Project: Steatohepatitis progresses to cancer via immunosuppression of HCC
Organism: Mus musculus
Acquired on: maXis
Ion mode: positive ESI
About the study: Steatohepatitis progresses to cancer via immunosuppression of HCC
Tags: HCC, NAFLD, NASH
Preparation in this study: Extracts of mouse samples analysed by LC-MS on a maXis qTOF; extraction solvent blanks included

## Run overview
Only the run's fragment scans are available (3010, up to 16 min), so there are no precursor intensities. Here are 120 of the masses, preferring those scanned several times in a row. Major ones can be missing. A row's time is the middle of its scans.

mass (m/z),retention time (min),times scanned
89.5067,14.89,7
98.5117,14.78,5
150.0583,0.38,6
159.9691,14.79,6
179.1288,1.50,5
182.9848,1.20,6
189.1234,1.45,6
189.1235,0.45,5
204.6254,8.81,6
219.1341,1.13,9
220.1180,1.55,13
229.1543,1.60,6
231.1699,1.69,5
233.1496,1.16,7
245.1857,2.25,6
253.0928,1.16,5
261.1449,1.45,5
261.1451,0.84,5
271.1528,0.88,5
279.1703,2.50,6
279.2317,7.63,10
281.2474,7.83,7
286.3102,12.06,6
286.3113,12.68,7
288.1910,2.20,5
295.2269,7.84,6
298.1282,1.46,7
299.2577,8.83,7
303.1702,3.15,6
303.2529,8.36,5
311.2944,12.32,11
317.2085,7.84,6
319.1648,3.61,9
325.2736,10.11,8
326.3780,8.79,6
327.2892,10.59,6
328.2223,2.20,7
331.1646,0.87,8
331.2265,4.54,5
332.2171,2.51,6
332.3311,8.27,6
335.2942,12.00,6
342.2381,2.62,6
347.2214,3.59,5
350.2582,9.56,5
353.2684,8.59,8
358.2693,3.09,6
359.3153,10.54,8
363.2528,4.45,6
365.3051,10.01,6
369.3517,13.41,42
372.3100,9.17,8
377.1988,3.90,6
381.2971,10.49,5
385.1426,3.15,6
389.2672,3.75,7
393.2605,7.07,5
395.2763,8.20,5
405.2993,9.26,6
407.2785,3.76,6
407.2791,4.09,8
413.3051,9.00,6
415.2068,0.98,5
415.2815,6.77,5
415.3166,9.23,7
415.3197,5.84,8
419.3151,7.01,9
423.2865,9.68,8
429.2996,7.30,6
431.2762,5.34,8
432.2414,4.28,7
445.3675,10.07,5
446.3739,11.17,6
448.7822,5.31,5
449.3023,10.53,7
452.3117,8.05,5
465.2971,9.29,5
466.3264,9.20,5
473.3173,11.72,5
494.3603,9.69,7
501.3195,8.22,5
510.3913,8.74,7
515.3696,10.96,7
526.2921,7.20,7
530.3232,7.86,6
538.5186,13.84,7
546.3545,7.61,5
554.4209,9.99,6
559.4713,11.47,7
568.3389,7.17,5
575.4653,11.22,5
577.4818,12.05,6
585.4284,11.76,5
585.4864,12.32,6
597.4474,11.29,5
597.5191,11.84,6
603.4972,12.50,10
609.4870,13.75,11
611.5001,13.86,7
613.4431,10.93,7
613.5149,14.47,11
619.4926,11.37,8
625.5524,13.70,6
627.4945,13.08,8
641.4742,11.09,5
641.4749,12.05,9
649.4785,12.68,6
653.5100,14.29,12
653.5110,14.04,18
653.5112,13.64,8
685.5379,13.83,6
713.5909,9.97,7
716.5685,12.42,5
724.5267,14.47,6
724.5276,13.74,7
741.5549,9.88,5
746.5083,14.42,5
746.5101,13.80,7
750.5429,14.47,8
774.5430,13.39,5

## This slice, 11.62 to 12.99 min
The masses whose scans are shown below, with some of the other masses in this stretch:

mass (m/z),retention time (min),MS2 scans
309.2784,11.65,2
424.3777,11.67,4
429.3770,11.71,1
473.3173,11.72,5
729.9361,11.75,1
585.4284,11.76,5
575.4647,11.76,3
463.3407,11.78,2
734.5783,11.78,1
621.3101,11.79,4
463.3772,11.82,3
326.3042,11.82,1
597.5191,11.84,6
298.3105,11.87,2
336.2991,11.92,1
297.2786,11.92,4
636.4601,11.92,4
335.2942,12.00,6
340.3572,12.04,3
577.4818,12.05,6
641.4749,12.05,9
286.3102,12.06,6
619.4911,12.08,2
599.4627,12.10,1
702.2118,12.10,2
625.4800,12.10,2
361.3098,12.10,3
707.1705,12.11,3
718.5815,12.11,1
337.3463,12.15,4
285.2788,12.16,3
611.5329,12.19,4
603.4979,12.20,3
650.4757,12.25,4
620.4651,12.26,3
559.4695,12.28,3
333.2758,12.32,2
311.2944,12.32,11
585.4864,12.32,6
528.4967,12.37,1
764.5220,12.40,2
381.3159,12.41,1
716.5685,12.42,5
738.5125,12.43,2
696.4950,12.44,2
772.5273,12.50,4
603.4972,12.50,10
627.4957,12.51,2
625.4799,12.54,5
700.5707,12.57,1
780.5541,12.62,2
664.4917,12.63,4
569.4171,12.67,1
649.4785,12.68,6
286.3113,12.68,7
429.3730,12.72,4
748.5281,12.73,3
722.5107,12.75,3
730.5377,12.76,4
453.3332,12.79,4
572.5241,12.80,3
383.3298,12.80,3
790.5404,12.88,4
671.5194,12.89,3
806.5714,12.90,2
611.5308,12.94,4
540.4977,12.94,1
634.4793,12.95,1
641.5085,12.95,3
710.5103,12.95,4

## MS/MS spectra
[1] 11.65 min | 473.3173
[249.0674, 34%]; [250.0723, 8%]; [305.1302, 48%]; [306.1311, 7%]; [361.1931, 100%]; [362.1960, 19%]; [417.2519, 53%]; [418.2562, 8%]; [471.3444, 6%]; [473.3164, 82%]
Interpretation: Ion C29H46O3P+, likely [M+H]+ of C29H45O3P; structure open. Confidence 0.86. Class: Benzene and substituted derivatives. This scan alone may not settle the call.
Chance of each structure for C29H45O3P [M+H]+:
bis(2,4-ditert-butylphenyl) methyl phosphite, COP(Oc1ccc(C(C)(C)C)cc1C(C)(C)C)Oc1ccc(C(C)(C)C)cc1C(C)(C)C, p=0.24
CC(C)(C)c1ccc(OP(C)(=O)Oc2ccc(C(C)(C)C)cc2C(C)(C)C)c(C(C)(C)C)c1, p=0.07
Cc1cc(C(C)(C)C)c(OP(O)Oc2ccc(C(C)(C)C)cc2C(C)(C)C)c(C(C)(C)C)c1, p=0.03
something else, p=0.66
Annotated peaks:
m/z 249.0674 C13H14O3P+
m/z 305.1302 C17H22O3P+
m/z 361.1931 C21H30O3P+
m/z 473.3164 precursor

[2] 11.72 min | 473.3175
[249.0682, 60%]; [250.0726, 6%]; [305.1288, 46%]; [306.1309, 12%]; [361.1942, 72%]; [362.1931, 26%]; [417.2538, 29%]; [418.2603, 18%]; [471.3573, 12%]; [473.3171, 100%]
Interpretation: Ion C29H46O3P+, likely [M+H]+ of C29H45O3P; structure open.

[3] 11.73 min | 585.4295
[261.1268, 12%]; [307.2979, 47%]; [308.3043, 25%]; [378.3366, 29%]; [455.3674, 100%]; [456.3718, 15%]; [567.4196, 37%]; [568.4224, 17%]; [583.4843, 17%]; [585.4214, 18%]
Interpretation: Ion C40H57O3+, likely [M+H]+ of C40H56O3; structure open.

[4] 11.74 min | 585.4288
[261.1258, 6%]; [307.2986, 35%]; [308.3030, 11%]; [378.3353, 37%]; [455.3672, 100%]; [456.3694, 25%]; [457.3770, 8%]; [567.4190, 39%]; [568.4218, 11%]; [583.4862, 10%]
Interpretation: Ion C40H57O3+, likely [M+H]+ of C40H56O3; structure open. This scan alone may not settle the call. Confidence 0.80.
Chance of each structure for C40H56O3 [M+H]+:
capsanthin, CC(C=CC=C(C)C=CC(=O)C1(C)CC(O)CC1(C)C)=CC=CC=C(C)C=CC=C(C)C=CC1=C(C)CC(O)CC1(C)C, p=0.34
Cucurbitaxanthin A, CC(C=CC=C(C)C=CC1=C(C)CC(O)CC1(C)C)=CC=CC=C(C)C=CC=C(C)C=CC12OC(CC1(C)C)CC2(C)O, p=0.11
something else, p=0.55
Annotated peaks:
m/z 307.2986 C21H39O+
m/z 455.3672 C34H47+
m/z 567.4190 C40H55O2+ (loss of H2O)

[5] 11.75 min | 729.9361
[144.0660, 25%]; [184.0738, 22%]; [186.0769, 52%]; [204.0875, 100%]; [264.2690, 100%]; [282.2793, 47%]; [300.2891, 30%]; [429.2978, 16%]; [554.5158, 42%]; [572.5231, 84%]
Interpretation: Low-mass fragments fit 144.0660 C6H10NO3+. No confident formula. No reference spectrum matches.

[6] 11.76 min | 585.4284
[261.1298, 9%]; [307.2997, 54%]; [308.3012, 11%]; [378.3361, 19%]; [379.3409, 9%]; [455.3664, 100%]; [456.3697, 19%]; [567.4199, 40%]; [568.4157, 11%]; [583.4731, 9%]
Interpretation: Ion C40H57O3+, likely [M+H]+ of C40H56O3; structure open. This scan alone may not settle the call. Confidence 0.80.
Chance of each structure for C40H56O3 [M+H]+:
capsanthin, CC(C=CC=C(C)C=CC(=O)C1(C)CC(O)CC1(C)C)=CC=CC=C(C)C=CC=C(C)C=CC1=C(C)CC(O)CC1(C)C, p=0.34
Cucurbitaxanthin A, CC(C=CC=C(C)C=CC1=C(C)CC(O)CC1(C)C)=CC=CC=C(C)C=CC=C(C)C=CC12OC(CC1(C)C)CC2(C)O, p=0.11
something else, p=0.55
Annotated peaks:
m/z 307.2997 C21H39O+
m/z 455.3664 C34H47+
m/z 567.4199 C40H55O2+ (loss of H2O)

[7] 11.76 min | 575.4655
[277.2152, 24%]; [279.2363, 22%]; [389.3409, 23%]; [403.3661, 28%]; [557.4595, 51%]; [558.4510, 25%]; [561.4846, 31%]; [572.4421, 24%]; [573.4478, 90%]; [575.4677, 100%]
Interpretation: Best ion formula, uncertain: C36H63O5+.

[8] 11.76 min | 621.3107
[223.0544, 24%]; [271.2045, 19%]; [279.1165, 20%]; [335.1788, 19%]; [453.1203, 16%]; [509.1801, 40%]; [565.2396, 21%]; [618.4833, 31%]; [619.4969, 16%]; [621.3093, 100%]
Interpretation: Ion formula C33H51O7P2+; adduct and structure open. This scan alone may not settle the call.

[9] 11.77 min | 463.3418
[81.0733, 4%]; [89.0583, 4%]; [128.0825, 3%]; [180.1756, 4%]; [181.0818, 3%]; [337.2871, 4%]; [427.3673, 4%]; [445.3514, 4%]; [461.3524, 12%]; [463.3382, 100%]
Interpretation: No confident formula. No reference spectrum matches.

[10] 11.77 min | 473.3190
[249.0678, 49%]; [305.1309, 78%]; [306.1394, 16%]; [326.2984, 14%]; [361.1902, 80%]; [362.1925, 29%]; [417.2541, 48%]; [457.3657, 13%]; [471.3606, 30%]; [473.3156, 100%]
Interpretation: Ion formula C29H46O3P+; adduct and structure open. This scan alone may not settle the call.

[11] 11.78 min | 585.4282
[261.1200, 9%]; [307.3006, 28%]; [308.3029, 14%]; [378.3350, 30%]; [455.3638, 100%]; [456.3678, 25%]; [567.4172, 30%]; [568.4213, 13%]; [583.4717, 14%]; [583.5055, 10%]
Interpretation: Best ion formula, uncertain: C35H57N2O5+. This scan alone may not settle the call. Confidence 0.75.
Annotated peaks:
m/z 378.3350 C24H44NO2+
m/z 455.3638 C29H47N2O2+
m/z 567.4172 C35H55N2O4+ (loss of H2O)

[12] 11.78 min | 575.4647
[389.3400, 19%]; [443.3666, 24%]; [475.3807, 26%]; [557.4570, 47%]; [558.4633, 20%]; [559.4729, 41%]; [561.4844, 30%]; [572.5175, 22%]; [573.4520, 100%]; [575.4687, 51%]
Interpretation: Best ion formula, uncertain: C36H63O5+. This scan alone may not settle the call.

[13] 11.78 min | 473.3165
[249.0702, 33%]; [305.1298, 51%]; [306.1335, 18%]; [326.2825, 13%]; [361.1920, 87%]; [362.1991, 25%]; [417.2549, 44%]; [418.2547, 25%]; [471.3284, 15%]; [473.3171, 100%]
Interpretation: Ion C29H46O3P+, likely [M+H]+ of C29H45O3P; structure open. Confidence 0.88. Class: Benzene and substituted derivatives.
Chance of each structure for C29H45O3P [M+H]+:
CC(C)(C)c1ccc(OP(C)(=O)Oc2ccc(C(C)(C)C)cc2C(C)(C)C)c(C(C)(C)C)c1, p=0.25
bis(2,4-ditert-butylphenyl) methyl phosphite, COP(Oc1ccc(C(C)(C)C)cc1C(C)(C)C)Oc1ccc(C(C)(C)C)cc1C(C)(C)C, p=0.14
Cc1cc(C(C)(C)C)c(OP(O)Oc2ccc(C(C)(C)C)cc2C(C)(C)C)c(C(C)(C)C)c1, p=0.11
something else, p=0.50
Annotated peaks:
m/z 305.1298 C17H22O3P+
m/z 361.1920 C21H30O3P+
m/z 362.1991 C21H31O3P+•
m/z 417.2549 C25H38O3P+ (loss of C4H8)
m/z 473.3171 precursor

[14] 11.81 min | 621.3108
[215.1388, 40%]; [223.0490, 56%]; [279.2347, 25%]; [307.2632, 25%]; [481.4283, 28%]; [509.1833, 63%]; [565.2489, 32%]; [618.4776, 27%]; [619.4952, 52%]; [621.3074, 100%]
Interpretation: Ion formula C33H51O7P2+; adduct and structure open. This scan alone may not settle the call.

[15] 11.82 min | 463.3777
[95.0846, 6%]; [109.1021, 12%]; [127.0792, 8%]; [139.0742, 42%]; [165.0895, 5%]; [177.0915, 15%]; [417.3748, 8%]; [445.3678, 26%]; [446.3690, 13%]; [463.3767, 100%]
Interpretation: Ion C29H51O4+, likely [M+H]+ of C29H50O4; structure open.

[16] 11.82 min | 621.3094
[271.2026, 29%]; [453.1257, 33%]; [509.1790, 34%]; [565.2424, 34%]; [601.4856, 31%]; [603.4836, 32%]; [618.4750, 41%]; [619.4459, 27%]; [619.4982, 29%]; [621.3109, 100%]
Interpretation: Ion formula C33H51O7P2+; adduct and structure open. This scan alone may not settle the call.

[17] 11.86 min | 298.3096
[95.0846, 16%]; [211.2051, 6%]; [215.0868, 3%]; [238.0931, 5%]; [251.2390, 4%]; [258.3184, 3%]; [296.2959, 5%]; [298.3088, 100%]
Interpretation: Ion formula C19H40NO+; adduct and structure open. Confidence 0.99.
Annotated peaks:
m/z 95.0846 C7H11+
m/z 211.2051 C14H27O+ (loss of C5H13N)
m/z 298.3088 precursor

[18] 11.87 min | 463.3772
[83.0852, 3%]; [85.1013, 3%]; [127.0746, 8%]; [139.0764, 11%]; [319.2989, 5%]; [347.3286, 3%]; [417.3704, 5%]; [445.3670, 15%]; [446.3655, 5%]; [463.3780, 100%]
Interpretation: Ion formula C29H51O4+; adduct and structure open. Confidence 0.92.
Chance of each structure for C29H50O4 [M+H]+:
Alpha-Tocospiro A, CC(=O)C1(O)C(C)=C(C)C(=O)C12CCC(C)(CCCC(C)CCCC(C)CCCC(C)C)O2, p=0.15
CC(=O)C12OC(C)(CCCC(C)CCCC(C)CCCC(C)C)CCC1(O)C(=O)C(C)=C2C, p=0.06
CC1=C2CCC(C)(CCCC(C)CCCC(C)CCCC(C)C)OC23OC3(C)C(C)(O)C1=O, p=0.04
something else, p=0.75
Annotated peaks:
m/z 83.0852 C6H11+
m/z 85.1013 C6H13+
m/z 127.0746 C7H11O2+
m/z 319.2989 C22H39O+
m/z 445.3670 C29H49O3+ (loss of H2O)
m/z 463.3780 precursor

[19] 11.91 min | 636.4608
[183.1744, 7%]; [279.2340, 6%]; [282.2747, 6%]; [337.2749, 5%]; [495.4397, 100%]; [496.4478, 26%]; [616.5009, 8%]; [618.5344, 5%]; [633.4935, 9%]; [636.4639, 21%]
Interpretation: Fragments are those of a phosphatidylethanolamine. Mass fits PE 28:0, C33H66NO8P, as [M+H]+. Only the total of carbons and double bonds is known.
Annotated peaks:
m/z 183.1744 C12H23O+
m/z 495.4397 C31H59O4+
m/z 636.4639 precursor

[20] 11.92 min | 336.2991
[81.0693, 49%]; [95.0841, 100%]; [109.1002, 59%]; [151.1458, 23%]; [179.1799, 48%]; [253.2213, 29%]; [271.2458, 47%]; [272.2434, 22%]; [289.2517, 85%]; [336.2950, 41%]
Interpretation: Low-mass fragments fit 81.0693 C6H9+. No confident formula. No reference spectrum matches.

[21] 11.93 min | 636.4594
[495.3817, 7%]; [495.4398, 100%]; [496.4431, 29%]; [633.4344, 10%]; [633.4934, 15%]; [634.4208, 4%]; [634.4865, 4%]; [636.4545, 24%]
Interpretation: PE 28:0, C33H66NO8P, [M+H]+; phosphatidylethanolamine by its class-specific fragments.
Annotated peaks:
m/z 495.3817 C26H56O6P+
m/z 495.4398 C31H59O4+
m/z 636.4545 precursor

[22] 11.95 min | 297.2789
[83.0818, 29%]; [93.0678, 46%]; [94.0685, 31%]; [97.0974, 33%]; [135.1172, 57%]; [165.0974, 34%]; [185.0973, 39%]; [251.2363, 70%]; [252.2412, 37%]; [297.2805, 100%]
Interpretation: Precursor loses C2H6O to 251.2363. No confident formula. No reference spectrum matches.

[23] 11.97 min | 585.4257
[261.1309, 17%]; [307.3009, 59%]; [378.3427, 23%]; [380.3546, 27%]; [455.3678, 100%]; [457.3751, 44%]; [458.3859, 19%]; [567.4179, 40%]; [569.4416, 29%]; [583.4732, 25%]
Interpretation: Best ion formula, uncertain: C35H57N2O5+.

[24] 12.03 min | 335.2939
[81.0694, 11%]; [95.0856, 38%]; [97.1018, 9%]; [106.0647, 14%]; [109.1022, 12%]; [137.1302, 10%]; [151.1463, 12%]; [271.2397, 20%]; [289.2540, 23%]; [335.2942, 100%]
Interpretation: Ion formula C22H39O2+; adduct and structure open.

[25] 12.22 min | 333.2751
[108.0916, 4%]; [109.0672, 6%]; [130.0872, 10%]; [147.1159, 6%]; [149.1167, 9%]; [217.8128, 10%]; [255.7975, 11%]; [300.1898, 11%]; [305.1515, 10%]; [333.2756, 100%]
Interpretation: Best ion formula, uncertain: C20H38NaO2+. This ion alone may not settle the call.

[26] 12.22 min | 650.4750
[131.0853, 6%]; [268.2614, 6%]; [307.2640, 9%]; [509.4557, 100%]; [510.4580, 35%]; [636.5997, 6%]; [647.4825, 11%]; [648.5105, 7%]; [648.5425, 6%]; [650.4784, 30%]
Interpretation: Level 3: PE 29:0 | C34H68NO8P | [M+H]+.
Annotated peaks:
m/z 131.0853 C10H11+
m/z 307.2640 C20H35O2+
m/z 509.4557 C32H61O4+
m/z 650.4784 precursor

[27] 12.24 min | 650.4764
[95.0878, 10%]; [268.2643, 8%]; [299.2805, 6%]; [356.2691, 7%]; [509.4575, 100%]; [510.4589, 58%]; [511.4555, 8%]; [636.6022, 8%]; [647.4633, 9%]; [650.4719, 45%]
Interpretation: Lipid: PE 29:0 (C34H68NO8P, [M+H]+).
Annotated peaks:
m/z 268.2643 C17H34NO+
m/z 509.4575 C32H61O4+
m/z 650.4719 precursor

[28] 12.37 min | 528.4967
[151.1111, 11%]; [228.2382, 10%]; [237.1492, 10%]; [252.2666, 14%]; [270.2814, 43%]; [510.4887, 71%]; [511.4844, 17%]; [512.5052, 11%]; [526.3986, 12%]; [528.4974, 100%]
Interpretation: Tentatively the lipid Cer 32:0;O3 (C32H65NO4, [M+H]+).

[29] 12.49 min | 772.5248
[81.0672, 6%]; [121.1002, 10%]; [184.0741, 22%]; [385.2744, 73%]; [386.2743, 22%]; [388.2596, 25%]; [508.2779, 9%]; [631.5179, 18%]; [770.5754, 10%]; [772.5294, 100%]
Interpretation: Best ion formula, uncertain: C45H75NO7P+. Confidence 0.90. Class: Glycerophospholipids.
Annotated peaks:
m/z 121.1002 C9H13+
m/z 184.0741 C5H15NO4P+
m/z 385.2744 C25H37O3+
m/z 388.2596 C20H39NO4P+
m/z 772.5294 precursor

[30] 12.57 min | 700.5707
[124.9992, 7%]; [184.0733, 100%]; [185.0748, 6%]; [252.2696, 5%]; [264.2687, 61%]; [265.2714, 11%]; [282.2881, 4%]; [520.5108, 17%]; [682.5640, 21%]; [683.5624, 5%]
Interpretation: Fragments are those of a hexosylceramide. Mass fits HexCer 18:1;O2/16:0, C40H77NO8, as [M+H]+.
Annotated peaks:
m/z 264.2687 C18H34N+

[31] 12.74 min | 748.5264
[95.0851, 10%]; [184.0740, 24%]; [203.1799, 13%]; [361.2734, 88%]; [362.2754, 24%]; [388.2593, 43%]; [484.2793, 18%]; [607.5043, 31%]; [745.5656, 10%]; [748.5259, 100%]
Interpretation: Ion formula C43H75NO7P+; adduct and structure open. Confidence 1.00. Class: Glycerophospholipids.
Annotated peaks:
m/z 95.0851 C7H11+
m/z 184.0740 C5H15NO4P+
m/z 203.1799 C15H23+
m/z 361.2734 C23H37O3+
m/z 388.2593 C20H39NO4P+
m/z 748.5259 precursor

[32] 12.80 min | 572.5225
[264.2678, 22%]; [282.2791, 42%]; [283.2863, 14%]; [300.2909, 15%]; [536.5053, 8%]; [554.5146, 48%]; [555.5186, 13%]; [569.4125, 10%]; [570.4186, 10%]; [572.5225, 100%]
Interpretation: Ion C34H70NO5+, likely [M+H]+ of C34H69NO5; structure open. Confidence 0.97.
Annotated peaks:
m/z 264.2678 C18H34N+
m/z 282.2791 C18H36NO+
m/z 536.5053 C34H66NO3+ (loss of 2 H2O)
m/z 554.5146 C34H68NO4+ (loss of H2O)
m/z 572.5225 precursor

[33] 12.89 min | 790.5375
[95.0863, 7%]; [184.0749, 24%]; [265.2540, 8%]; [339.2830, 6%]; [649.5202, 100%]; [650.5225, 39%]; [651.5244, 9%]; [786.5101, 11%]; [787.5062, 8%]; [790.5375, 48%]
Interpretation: Ion formula C45H77NO8P+; adduct and structure open. Confidence 0.97. Class: Glycerophospholipids.
Annotated peaks:
m/z 95.0863 C7H11+
m/z 184.0749 C12H10NO+
m/z 649.5202 C43H69O4+
m/z 790.5375 precursor

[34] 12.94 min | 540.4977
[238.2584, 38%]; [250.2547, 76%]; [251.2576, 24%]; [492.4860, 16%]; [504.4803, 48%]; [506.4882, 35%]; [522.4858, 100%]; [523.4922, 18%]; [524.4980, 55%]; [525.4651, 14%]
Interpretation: Ion formula C33H66NO4+; adduct and structure open.

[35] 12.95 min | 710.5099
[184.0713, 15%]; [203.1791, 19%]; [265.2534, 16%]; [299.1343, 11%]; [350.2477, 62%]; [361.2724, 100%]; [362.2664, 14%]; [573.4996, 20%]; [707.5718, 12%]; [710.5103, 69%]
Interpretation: Ion formula C40H73NO7P+; adduct and structure open. Confidence 0.96. Class: Glycerophospholipids.
Annotated peaks:
m/z 203.1791 C15H23+
m/z 265.2534 C18H33O+
m/z 350.2477 C24H32NO+
m/z 361.2724 C23H37O3+
m/z 573.4996 C34H70O4P+
m/z 710.5103 precursor

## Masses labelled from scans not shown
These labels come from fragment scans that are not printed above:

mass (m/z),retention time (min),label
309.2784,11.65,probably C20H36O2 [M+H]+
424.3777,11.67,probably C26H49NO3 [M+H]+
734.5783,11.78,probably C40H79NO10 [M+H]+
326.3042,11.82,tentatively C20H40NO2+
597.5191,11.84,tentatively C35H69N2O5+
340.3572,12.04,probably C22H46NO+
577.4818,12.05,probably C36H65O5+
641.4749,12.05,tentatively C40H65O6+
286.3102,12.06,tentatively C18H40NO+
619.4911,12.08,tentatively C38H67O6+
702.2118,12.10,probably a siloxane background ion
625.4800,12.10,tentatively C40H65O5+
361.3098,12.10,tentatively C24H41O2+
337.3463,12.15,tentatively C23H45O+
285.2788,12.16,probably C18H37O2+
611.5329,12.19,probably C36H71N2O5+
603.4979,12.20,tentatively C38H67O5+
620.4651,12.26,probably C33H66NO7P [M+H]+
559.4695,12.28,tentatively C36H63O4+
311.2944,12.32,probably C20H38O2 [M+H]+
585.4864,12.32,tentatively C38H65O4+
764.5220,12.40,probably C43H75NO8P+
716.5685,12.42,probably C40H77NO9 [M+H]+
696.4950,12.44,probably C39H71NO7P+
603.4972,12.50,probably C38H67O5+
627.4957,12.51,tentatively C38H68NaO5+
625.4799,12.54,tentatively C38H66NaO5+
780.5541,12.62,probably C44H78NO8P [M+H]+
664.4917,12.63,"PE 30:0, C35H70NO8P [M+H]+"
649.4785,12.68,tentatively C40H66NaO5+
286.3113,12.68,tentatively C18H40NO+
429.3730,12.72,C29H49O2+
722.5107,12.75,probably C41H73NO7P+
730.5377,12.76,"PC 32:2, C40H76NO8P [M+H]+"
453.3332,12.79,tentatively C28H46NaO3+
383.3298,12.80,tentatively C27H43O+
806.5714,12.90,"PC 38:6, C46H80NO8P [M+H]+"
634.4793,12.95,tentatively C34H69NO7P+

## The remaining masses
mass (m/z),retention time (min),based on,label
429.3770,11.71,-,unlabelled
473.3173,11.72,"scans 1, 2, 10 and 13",probably C29H45O3P [M+H]+
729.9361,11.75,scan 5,unlabelled
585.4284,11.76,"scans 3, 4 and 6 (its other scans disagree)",probably C40H56O3 [M+H]+
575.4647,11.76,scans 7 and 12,tentatively C36H63O5+
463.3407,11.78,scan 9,unlabelled
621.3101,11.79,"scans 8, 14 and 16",probably C33H51O7P2+
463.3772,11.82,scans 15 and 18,probably C29H50O4 [M+H]+
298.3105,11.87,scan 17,C19H40NO+
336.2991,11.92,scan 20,unlabelled
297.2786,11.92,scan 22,unlabelled
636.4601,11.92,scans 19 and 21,"PE 28:0, C33H66NO8P [M+H]+"
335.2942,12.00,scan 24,probably C22H39O2+
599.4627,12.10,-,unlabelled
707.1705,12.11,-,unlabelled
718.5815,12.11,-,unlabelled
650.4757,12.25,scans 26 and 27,"PE 29:0, C34H68NO8P [M+H]+"
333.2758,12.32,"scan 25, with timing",probably [M+Na]+ of the molecule that gives 311.2944 (C20H38O2)
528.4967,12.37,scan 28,"tentatively Cer 32:0;O3, C32H65NO4 [M+H]+"
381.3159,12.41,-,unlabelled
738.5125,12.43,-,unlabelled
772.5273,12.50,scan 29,tentatively C45H75NO7P+
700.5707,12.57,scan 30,"HexCer 18:1;O2/16:0, C40H77NO8 [M+H]+"
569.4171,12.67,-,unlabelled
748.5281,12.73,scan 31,C43H75NO7P+
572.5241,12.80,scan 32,probably C34H69NO5 [M+H]+
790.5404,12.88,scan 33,C45H77NO8P+
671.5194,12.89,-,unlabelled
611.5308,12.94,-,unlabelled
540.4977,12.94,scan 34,probably C33H66NO4+
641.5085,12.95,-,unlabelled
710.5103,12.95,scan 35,C40H73NO7P+

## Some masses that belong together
- At 12.32 min, 2 masses probably come from one molecule, C20H38O2: 311.2944 [M+H]+ and 333.2758 [M+Na]+.